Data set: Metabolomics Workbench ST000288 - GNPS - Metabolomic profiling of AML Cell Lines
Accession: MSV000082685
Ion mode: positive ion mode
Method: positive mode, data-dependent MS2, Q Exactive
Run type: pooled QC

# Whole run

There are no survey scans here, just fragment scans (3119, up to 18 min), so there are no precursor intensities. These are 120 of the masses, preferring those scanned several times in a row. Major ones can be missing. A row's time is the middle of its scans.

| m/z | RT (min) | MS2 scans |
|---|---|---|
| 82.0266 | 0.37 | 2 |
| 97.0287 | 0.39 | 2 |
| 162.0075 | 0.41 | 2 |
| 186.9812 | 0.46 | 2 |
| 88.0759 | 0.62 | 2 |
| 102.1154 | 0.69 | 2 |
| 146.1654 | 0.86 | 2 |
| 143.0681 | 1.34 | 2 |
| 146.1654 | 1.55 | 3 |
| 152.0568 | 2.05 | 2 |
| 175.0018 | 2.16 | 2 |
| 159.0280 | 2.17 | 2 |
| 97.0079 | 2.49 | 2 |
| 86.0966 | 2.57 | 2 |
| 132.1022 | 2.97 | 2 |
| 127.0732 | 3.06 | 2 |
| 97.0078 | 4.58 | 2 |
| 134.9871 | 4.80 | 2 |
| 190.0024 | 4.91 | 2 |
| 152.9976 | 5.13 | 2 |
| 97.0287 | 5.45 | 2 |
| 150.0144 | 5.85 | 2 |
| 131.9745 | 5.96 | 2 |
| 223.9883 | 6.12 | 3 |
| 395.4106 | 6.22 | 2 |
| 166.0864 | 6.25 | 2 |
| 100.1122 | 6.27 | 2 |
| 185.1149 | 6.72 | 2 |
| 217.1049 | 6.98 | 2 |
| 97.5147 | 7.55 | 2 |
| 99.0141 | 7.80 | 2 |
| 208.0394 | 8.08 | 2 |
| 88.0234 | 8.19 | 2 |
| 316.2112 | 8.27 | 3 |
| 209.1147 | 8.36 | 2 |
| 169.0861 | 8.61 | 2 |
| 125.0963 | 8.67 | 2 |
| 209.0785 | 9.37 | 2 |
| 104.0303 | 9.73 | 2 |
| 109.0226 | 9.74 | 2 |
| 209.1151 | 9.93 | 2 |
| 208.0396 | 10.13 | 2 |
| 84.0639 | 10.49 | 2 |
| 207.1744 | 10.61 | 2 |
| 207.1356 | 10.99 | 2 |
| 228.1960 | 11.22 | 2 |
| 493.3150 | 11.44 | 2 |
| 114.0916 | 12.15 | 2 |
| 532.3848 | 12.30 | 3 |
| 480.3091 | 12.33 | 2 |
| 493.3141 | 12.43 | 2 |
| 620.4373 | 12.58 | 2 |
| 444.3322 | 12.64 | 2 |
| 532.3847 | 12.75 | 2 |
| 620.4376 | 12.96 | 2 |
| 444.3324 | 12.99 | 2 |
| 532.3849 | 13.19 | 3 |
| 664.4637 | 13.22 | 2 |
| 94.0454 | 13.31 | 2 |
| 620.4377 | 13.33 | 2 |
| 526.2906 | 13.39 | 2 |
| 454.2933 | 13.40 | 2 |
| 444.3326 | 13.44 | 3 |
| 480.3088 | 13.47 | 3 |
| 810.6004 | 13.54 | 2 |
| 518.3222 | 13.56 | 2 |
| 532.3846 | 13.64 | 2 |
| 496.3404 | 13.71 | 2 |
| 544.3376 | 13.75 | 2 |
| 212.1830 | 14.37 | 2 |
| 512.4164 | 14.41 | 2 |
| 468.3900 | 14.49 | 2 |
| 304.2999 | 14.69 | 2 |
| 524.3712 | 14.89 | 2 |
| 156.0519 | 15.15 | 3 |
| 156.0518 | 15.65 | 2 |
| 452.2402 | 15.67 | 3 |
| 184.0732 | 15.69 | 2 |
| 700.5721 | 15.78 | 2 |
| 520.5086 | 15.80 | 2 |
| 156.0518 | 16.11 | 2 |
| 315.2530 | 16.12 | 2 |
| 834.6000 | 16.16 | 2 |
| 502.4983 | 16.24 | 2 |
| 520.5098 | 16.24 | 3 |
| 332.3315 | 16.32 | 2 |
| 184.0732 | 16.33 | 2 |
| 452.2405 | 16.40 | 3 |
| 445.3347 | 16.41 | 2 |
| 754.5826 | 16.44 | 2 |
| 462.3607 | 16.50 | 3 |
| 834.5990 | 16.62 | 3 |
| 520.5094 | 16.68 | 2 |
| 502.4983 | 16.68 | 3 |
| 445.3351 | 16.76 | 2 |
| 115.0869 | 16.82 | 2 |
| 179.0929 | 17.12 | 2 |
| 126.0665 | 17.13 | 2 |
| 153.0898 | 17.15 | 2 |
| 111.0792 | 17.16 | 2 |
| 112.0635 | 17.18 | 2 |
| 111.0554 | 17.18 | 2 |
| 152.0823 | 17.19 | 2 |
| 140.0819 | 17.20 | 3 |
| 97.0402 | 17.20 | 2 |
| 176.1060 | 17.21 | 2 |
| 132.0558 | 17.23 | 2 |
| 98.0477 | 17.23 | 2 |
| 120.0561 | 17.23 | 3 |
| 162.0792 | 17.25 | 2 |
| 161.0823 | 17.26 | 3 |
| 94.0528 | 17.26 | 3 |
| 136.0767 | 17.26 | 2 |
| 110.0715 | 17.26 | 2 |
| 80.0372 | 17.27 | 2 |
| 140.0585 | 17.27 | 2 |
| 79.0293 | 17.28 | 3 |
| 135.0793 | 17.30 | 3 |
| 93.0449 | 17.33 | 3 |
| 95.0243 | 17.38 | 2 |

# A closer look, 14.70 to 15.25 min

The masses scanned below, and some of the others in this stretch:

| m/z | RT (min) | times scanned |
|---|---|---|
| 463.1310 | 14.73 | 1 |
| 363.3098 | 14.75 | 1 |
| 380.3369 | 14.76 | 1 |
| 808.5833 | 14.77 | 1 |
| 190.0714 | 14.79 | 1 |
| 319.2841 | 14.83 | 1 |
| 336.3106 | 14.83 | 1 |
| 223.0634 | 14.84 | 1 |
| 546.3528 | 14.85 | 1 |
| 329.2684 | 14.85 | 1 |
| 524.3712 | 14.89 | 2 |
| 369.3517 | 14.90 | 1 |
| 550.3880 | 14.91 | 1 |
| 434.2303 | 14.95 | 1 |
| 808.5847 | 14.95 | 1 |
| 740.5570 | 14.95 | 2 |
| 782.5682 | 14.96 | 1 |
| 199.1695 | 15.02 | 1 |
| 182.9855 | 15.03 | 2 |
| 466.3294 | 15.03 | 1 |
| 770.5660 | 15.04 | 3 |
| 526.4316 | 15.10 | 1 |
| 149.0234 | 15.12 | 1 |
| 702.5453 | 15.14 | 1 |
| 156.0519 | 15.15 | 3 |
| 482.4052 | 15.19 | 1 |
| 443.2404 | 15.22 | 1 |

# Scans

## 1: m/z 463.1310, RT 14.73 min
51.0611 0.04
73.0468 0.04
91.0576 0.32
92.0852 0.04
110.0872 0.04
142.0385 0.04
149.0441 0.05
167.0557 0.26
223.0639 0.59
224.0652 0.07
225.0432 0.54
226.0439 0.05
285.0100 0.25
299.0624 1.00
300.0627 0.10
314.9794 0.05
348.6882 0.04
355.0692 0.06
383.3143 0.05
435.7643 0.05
Reads as siloxane background ion. Estimated probability 0.90.

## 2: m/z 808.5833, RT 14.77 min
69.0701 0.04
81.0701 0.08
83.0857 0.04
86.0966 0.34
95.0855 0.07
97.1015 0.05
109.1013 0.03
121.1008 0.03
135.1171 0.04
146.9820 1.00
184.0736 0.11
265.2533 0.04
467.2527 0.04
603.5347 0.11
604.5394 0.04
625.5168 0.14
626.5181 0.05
Ion C44H84NNaO8P+, likely [M+Na]+ of C44H84NO8P; structure open. Estimated probability 0.82.
Peak formulas, by exact mass: 265.2533 C18H33O+; 146.9820 C2H5NaO4P+; 97.1015 C7H13+; 95.0855 C7H11+; 86.0966 C5H12N+; 83.0857 C6H11+; 81.0701 C6H9+

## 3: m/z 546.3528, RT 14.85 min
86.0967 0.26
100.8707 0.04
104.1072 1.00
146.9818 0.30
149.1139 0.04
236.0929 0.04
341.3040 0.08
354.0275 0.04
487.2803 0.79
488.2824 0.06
Ion C26H54NNaO7P+, likely [M+Na]+ of C26H54NO7P; structure open. Estimated probability 0.96. Likely class: Glycerophospholipids.
Peak formulas, by exact mass: 487.2803 C23H45NaO7P+ loss of C3H9N; 146.9818 C2H5NaO4P+; 104.1072 C5H14NO+; 86.0967 C5H12N+

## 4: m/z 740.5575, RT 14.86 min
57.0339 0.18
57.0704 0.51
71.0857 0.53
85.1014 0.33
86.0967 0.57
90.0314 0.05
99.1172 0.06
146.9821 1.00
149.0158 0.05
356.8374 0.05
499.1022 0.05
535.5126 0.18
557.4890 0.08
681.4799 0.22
Tentative composition C40H80NNaO7P+. This spectrum alone may not be enough to confirm it. Estimated probability 0.66.
Peak formulas, by exact mass: 535.5126 C38H65N+•; 146.9821 C2H5NaO4P+; 99.1172 C7H15+; 90.0314 C4H5NNa+; 86.0967 C5H12N+; 85.1014 C6H13+; 71.0857 C5H11+; 57.0704 C4H9+; 57.0339 C3H5O+

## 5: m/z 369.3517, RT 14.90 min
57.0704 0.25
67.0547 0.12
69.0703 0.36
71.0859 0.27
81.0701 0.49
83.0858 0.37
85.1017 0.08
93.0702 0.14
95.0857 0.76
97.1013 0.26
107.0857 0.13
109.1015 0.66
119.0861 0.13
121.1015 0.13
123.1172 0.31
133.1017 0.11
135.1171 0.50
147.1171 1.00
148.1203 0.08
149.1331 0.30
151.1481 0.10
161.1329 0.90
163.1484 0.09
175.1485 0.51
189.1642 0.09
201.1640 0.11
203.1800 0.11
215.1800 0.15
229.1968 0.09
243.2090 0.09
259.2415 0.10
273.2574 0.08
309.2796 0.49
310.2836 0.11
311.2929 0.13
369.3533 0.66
Composition C27H45+; not identified further. Estimated probability 1.00.
Peak formulas, by exact mass: 369.3533 C27H45+ precursor; 273.2574 C20H33+ loss of C7H12; 215.1800 C16H23+ loss of C11H22; 203.1800 C15H23+ loss of C12H22; 201.1640 C15H21+ loss of C12H24; 189.1642 C14H21+ loss of C13H24; 175.1485 C13H19+ loss of C14H26; 163.1484 C12H19+; 161.1329 C12H17+; 151.1481 C11H19+; 149.1331 C11H17+; 147.1171 C11H15+; 135.1171 C10H15+; 133.1017 C10H13+; 123.1172 C9H15+; 121.1015 C9H13+; 119.0861 C9H11+; 109.1015 C8H13+; 107.0857 C8H11+; 97.1013 C7H13+; 95.0857 C7H11+; 93.0702 C7H9+; 85.1017 C6H13+; 83.0858 C6H11+; 81.0701 C6H9+; 71.0859 C5H11+; 69.0703 C5H9+; 67.0547 C5H7+; 57.0704 C4H9+

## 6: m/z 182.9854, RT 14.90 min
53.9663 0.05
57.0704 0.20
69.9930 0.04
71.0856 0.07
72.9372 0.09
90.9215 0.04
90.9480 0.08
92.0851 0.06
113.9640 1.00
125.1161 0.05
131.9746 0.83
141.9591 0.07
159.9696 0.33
Reads as inorganic or metal-containing ion. Estimated probability 0.80.

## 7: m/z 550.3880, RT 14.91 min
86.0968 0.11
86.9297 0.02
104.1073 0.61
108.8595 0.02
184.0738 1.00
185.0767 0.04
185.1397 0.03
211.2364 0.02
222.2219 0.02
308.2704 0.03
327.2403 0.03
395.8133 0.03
[M+H]+ of LPC 20:1, C28H56NO7P (rule-based lipid annotation). Double-bond position and branching are not determined.
Peak formulas, by exact mass: 184.0738 C5H15NO4P+; 104.1073 C5H14NO+; 86.0968 C5H12N+

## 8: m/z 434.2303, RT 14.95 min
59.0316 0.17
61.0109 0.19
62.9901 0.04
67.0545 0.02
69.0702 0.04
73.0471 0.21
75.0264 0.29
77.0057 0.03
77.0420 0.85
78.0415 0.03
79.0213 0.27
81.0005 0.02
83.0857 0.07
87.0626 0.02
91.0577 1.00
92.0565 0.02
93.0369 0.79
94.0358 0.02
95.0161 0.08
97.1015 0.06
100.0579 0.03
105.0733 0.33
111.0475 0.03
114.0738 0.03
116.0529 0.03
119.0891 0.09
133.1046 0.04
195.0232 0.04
Not annotated.

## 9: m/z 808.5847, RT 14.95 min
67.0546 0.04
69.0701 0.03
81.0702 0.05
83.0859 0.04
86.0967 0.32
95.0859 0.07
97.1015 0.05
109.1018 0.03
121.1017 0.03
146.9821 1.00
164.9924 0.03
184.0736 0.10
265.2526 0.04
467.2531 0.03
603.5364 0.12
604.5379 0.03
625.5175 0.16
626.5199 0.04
Ion C44H84NNaO8P+, likely [M+Na]+ of C44H84NO8P; structure open. Estimated probability 0.82.
Peak formulas, by exact mass: 603.5364 C39H71O4+; 146.9821 C2H5NaO4P+; 97.1015 C7H13+; 95.0859 C7H11+; 86.0967 C5H12N+; 81.0702 C6H9+; 67.0546 C5H7+

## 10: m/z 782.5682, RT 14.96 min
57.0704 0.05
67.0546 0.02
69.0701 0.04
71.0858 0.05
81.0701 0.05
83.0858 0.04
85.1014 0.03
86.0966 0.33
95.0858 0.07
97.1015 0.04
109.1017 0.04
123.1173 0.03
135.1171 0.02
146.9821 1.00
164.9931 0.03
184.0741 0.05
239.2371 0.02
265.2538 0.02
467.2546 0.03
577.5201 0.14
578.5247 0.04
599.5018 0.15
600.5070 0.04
Lipid PC 34:1 (C42H82NO8P, [M+Na]+); chains and positions are not fixed. Estimated probability 0.93.
Peak formulas, by exact mass: 599.5018 C37H68NaO4+ loss of C5H14NO4P; 146.9821 C2H5NaO4P+; 95.0858 C7H11+; 86.0966 C5H12N+; 83.0858 C6H11+; 81.0701 C6H9+; 71.0858 C5H11+; 57.0704 C4H9+

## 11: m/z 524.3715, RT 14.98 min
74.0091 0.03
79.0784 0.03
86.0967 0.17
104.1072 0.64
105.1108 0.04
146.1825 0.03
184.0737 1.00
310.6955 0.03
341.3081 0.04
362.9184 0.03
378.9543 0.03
Elutes with scan 3, and the two masses fit one molecule, C26H54NO7P, as [M+Na]+ there and [M+H]+ here. LPC 18:0, C26H54NO7P, [M+H]+; lysophosphatidylcholine by its class-specific fragments.
Peak formulas, by exact mass: 184.0737 C5H15NO4P+; 104.1072 C5H14NO+; 86.0967 C5H12N+

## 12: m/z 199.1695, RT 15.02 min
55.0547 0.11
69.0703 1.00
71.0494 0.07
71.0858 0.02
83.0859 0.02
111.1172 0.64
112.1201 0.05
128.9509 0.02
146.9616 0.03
Ion C12H23O2+, likely [M+H]+ of C12H22O2; structure open. Estimated probability 0.88.
Peak formulas, by exact mass: 111.1172 C8H15+ loss of C4H8O2; 71.0494 C4H7O+ loss of C8H16O; 69.0703 C5H9+ loss of C7H14O2; 55.0547 C4H7+ loss of C8H16O2

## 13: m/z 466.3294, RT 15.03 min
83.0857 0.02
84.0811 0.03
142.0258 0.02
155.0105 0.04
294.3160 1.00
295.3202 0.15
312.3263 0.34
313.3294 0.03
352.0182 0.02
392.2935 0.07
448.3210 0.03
Ion C23H49NO6P+, likely [M+H]+ of C23H48NO6P; structure open. Estimated probability 0.98. Likely class: Glycerophospholipids.
Structure candidates for C23H48NO6P [M+H]+, most likely first: CCCCCCCCC=CCCCCCCCCNCCOP(=O)(O)OCC(O)CO (in silico): 9%; something else: 91%
Peak formulas, by exact mass: 392.2935 C20H43NO4P+ loss of C3H6O2; 312.3263 C20H42NO+ loss of C3H7O5P; 294.3160 C20H40N+ loss of C3H9O6P; 155.0105 C3H8O5P+

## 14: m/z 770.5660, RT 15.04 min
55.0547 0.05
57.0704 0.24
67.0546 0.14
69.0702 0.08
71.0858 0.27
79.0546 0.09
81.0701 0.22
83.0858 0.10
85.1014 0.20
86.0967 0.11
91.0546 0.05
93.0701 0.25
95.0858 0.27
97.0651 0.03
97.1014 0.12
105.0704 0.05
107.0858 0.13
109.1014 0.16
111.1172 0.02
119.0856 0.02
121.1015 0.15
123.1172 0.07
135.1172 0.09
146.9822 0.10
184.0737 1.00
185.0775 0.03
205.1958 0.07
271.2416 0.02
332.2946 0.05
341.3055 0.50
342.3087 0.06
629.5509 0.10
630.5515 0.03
Composition C43H81NO8P+; not identified further. Estimated probability 1.00. Likely class: Glycerophospholipids.
Peak formulas, by exact mass: 629.5509 C41H73O4+ loss of C2H8NO4P; 341.3055 C21H41O3+; 332.2946 C22H38NO+; 205.1958 C15H25+; 184.0737 C5H15NO4P+; 135.1172 C10H15+; 123.1172 C9H15+; 121.1015 C9H13+; 109.1014 C8H13+; 107.0858 C8H11+; 105.0704 C8H9+; 97.1014 C7H13+; 95.0858 C7H11+; 93.0701 C7H9+; 91.0546 C7H7+; 86.0967 C5H12N+; 85.1014 C6H13+; 83.0858 C6H11+; 81.0701 C6H9+; 79.0546 C6H7+; 71.0858 C5H11+; 69.0702 C5H9+; 67.0546 C5H7+; 57.0704 C4H9+; 55.0547 C4H7+

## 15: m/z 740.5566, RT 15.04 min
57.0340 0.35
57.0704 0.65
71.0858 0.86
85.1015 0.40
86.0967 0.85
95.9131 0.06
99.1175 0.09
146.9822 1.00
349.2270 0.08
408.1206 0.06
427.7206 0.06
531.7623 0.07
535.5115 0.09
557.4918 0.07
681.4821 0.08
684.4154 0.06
A weak lead: PC O-32:1, C40H80NO7P, [M+Na]+. A better scan would help confirm this. Estimated probability 0.69.
Peak formulas, by exact mass: 681.4821 C37H71NaO7P+ loss of C3H9N; 535.5115 C35H67O3+; 146.9822 C2H5NaO4P+; 99.1175 C7H15+; 86.0967 C5H12N+; 85.1015 C6H13+; 71.0858 C5H11+; 57.0704 C4H9+; 57.0340 C3H5O+

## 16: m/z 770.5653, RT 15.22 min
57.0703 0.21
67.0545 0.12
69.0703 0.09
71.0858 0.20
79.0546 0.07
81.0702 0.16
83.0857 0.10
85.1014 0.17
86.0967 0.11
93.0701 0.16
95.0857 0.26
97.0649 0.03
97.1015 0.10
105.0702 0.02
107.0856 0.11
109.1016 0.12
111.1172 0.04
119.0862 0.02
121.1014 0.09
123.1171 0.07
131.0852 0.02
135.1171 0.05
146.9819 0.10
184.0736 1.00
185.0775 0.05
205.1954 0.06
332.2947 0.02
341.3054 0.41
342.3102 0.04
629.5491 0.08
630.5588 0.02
Composition C43H81NO8P+; not identified further. Estimated probability 1.00. Likely class: Glycerophospholipids.
Peak formulas, by exact mass: 629.5491 C41H73O4+ loss of C2H8NO4P; 341.3054 C21H41O3+; 205.1954 C15H25+; 184.0736 C5H15NO4P+; 135.1171 C10H15+; 123.1171 C9H15+; 121.1014 C9H13+; 111.1172 C8H15+; 109.1016 C8H13+; 107.0856 C8H11+; 97.1015 C7H13+; 95.0857 C7H11+; 93.0701 C7H9+; 86.0967 C5H12N+; 85.1014 C6H13+; 83.0857 C6H11+; 81.0702 C6H9+; 79.0546 C6H7+; 71.0858 C5H11+; 69.0703 C5H9+; 67.0545 C5H7+; 57.0703 C4H9+

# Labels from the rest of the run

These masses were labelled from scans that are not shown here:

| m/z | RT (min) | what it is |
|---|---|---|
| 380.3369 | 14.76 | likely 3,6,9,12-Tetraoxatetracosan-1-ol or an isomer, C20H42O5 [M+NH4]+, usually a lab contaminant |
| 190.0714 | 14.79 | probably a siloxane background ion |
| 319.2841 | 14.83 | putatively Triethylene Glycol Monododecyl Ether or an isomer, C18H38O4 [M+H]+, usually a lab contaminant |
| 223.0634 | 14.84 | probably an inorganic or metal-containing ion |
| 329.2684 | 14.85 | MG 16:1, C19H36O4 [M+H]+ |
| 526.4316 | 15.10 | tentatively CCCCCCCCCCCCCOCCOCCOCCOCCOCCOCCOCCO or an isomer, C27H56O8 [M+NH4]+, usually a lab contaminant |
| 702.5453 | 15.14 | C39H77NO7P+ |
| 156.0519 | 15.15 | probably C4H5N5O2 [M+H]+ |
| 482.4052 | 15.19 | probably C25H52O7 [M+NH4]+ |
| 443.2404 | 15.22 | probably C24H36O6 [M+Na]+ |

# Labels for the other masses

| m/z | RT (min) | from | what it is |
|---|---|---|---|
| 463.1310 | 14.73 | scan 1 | probably a siloxane background ion |
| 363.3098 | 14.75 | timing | probably [M+H]+ of the molecule that gives 380.3369 (likely 3,6,9,12-Tetraoxatetracosan-1-ol or an isomer), usually a lab contaminant |
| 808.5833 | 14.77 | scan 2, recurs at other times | probably C44H84NO8P [M+Na]+ (perhaps background, or a peak's tail) |
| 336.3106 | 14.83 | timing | probably [M+NH4]+ of the molecule that gives 319.2841 (putatively Triethylene Glycol Monododecyl Ether or an isomer), usually a lab contaminant |
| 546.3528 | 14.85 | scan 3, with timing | probably [M+Na]+ of the molecule that gives 524.3712 (LPC 18:0) |
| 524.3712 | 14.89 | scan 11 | LPC 18:0, C26H54NO7P [M+H]+ |
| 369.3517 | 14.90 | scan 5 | C27H45+ |
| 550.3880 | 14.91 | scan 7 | LPC 20:1, C28H56NO7P [M+H]+ |
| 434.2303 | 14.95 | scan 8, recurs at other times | unassigned (perhaps background, or a peak's tail) |
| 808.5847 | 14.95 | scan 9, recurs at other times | probably C44H84NO8P [M+Na]+ (perhaps background, or a peak's tail) |
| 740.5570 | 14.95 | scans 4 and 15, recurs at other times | tentatively PC O-32:1, C40H80NO7P [M+Na]+ (perhaps background, or a peak's tail) |
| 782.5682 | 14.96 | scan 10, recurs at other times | PC 34:1, C42H82NO8P [M+Na]+ (perhaps background, or a peak's tail) |
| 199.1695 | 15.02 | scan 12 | probably C12H22O2 [M+H]+ |
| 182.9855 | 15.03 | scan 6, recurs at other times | probably an inorganic or metal-containing ion (perhaps background, or a peak's tail) |
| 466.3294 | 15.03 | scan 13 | probably C23H48NO6P [M+H]+ |
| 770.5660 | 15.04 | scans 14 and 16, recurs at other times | C43H81NO8P+ (perhaps background, or a peak's tail) |
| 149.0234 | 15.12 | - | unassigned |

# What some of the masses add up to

- At 14.76 min, 2 masses probably come from one molecule, likely 3,6,9,12-Tetraoxatetracosan-1-ol or an isomer (C20H42O5), usually a lab contaminant: 380.3369 [M+NH4]+ and 363.3098 [M+H]+.
- At 14.83 min, 2 masses probably come from one molecule, putatively Triethylene Glycol Monododecyl Ether or an isomer (C18H38O4), usually a lab contaminant: 319.2841 [M+H]+ and 336.3106 [M+NH4]+.
- At 14.89 min, 2 masses probably come from one molecule, LPC 18:0 (C26H54NO7P): 524.3712 [M+H]+ and 546.3528 [M+Na]+.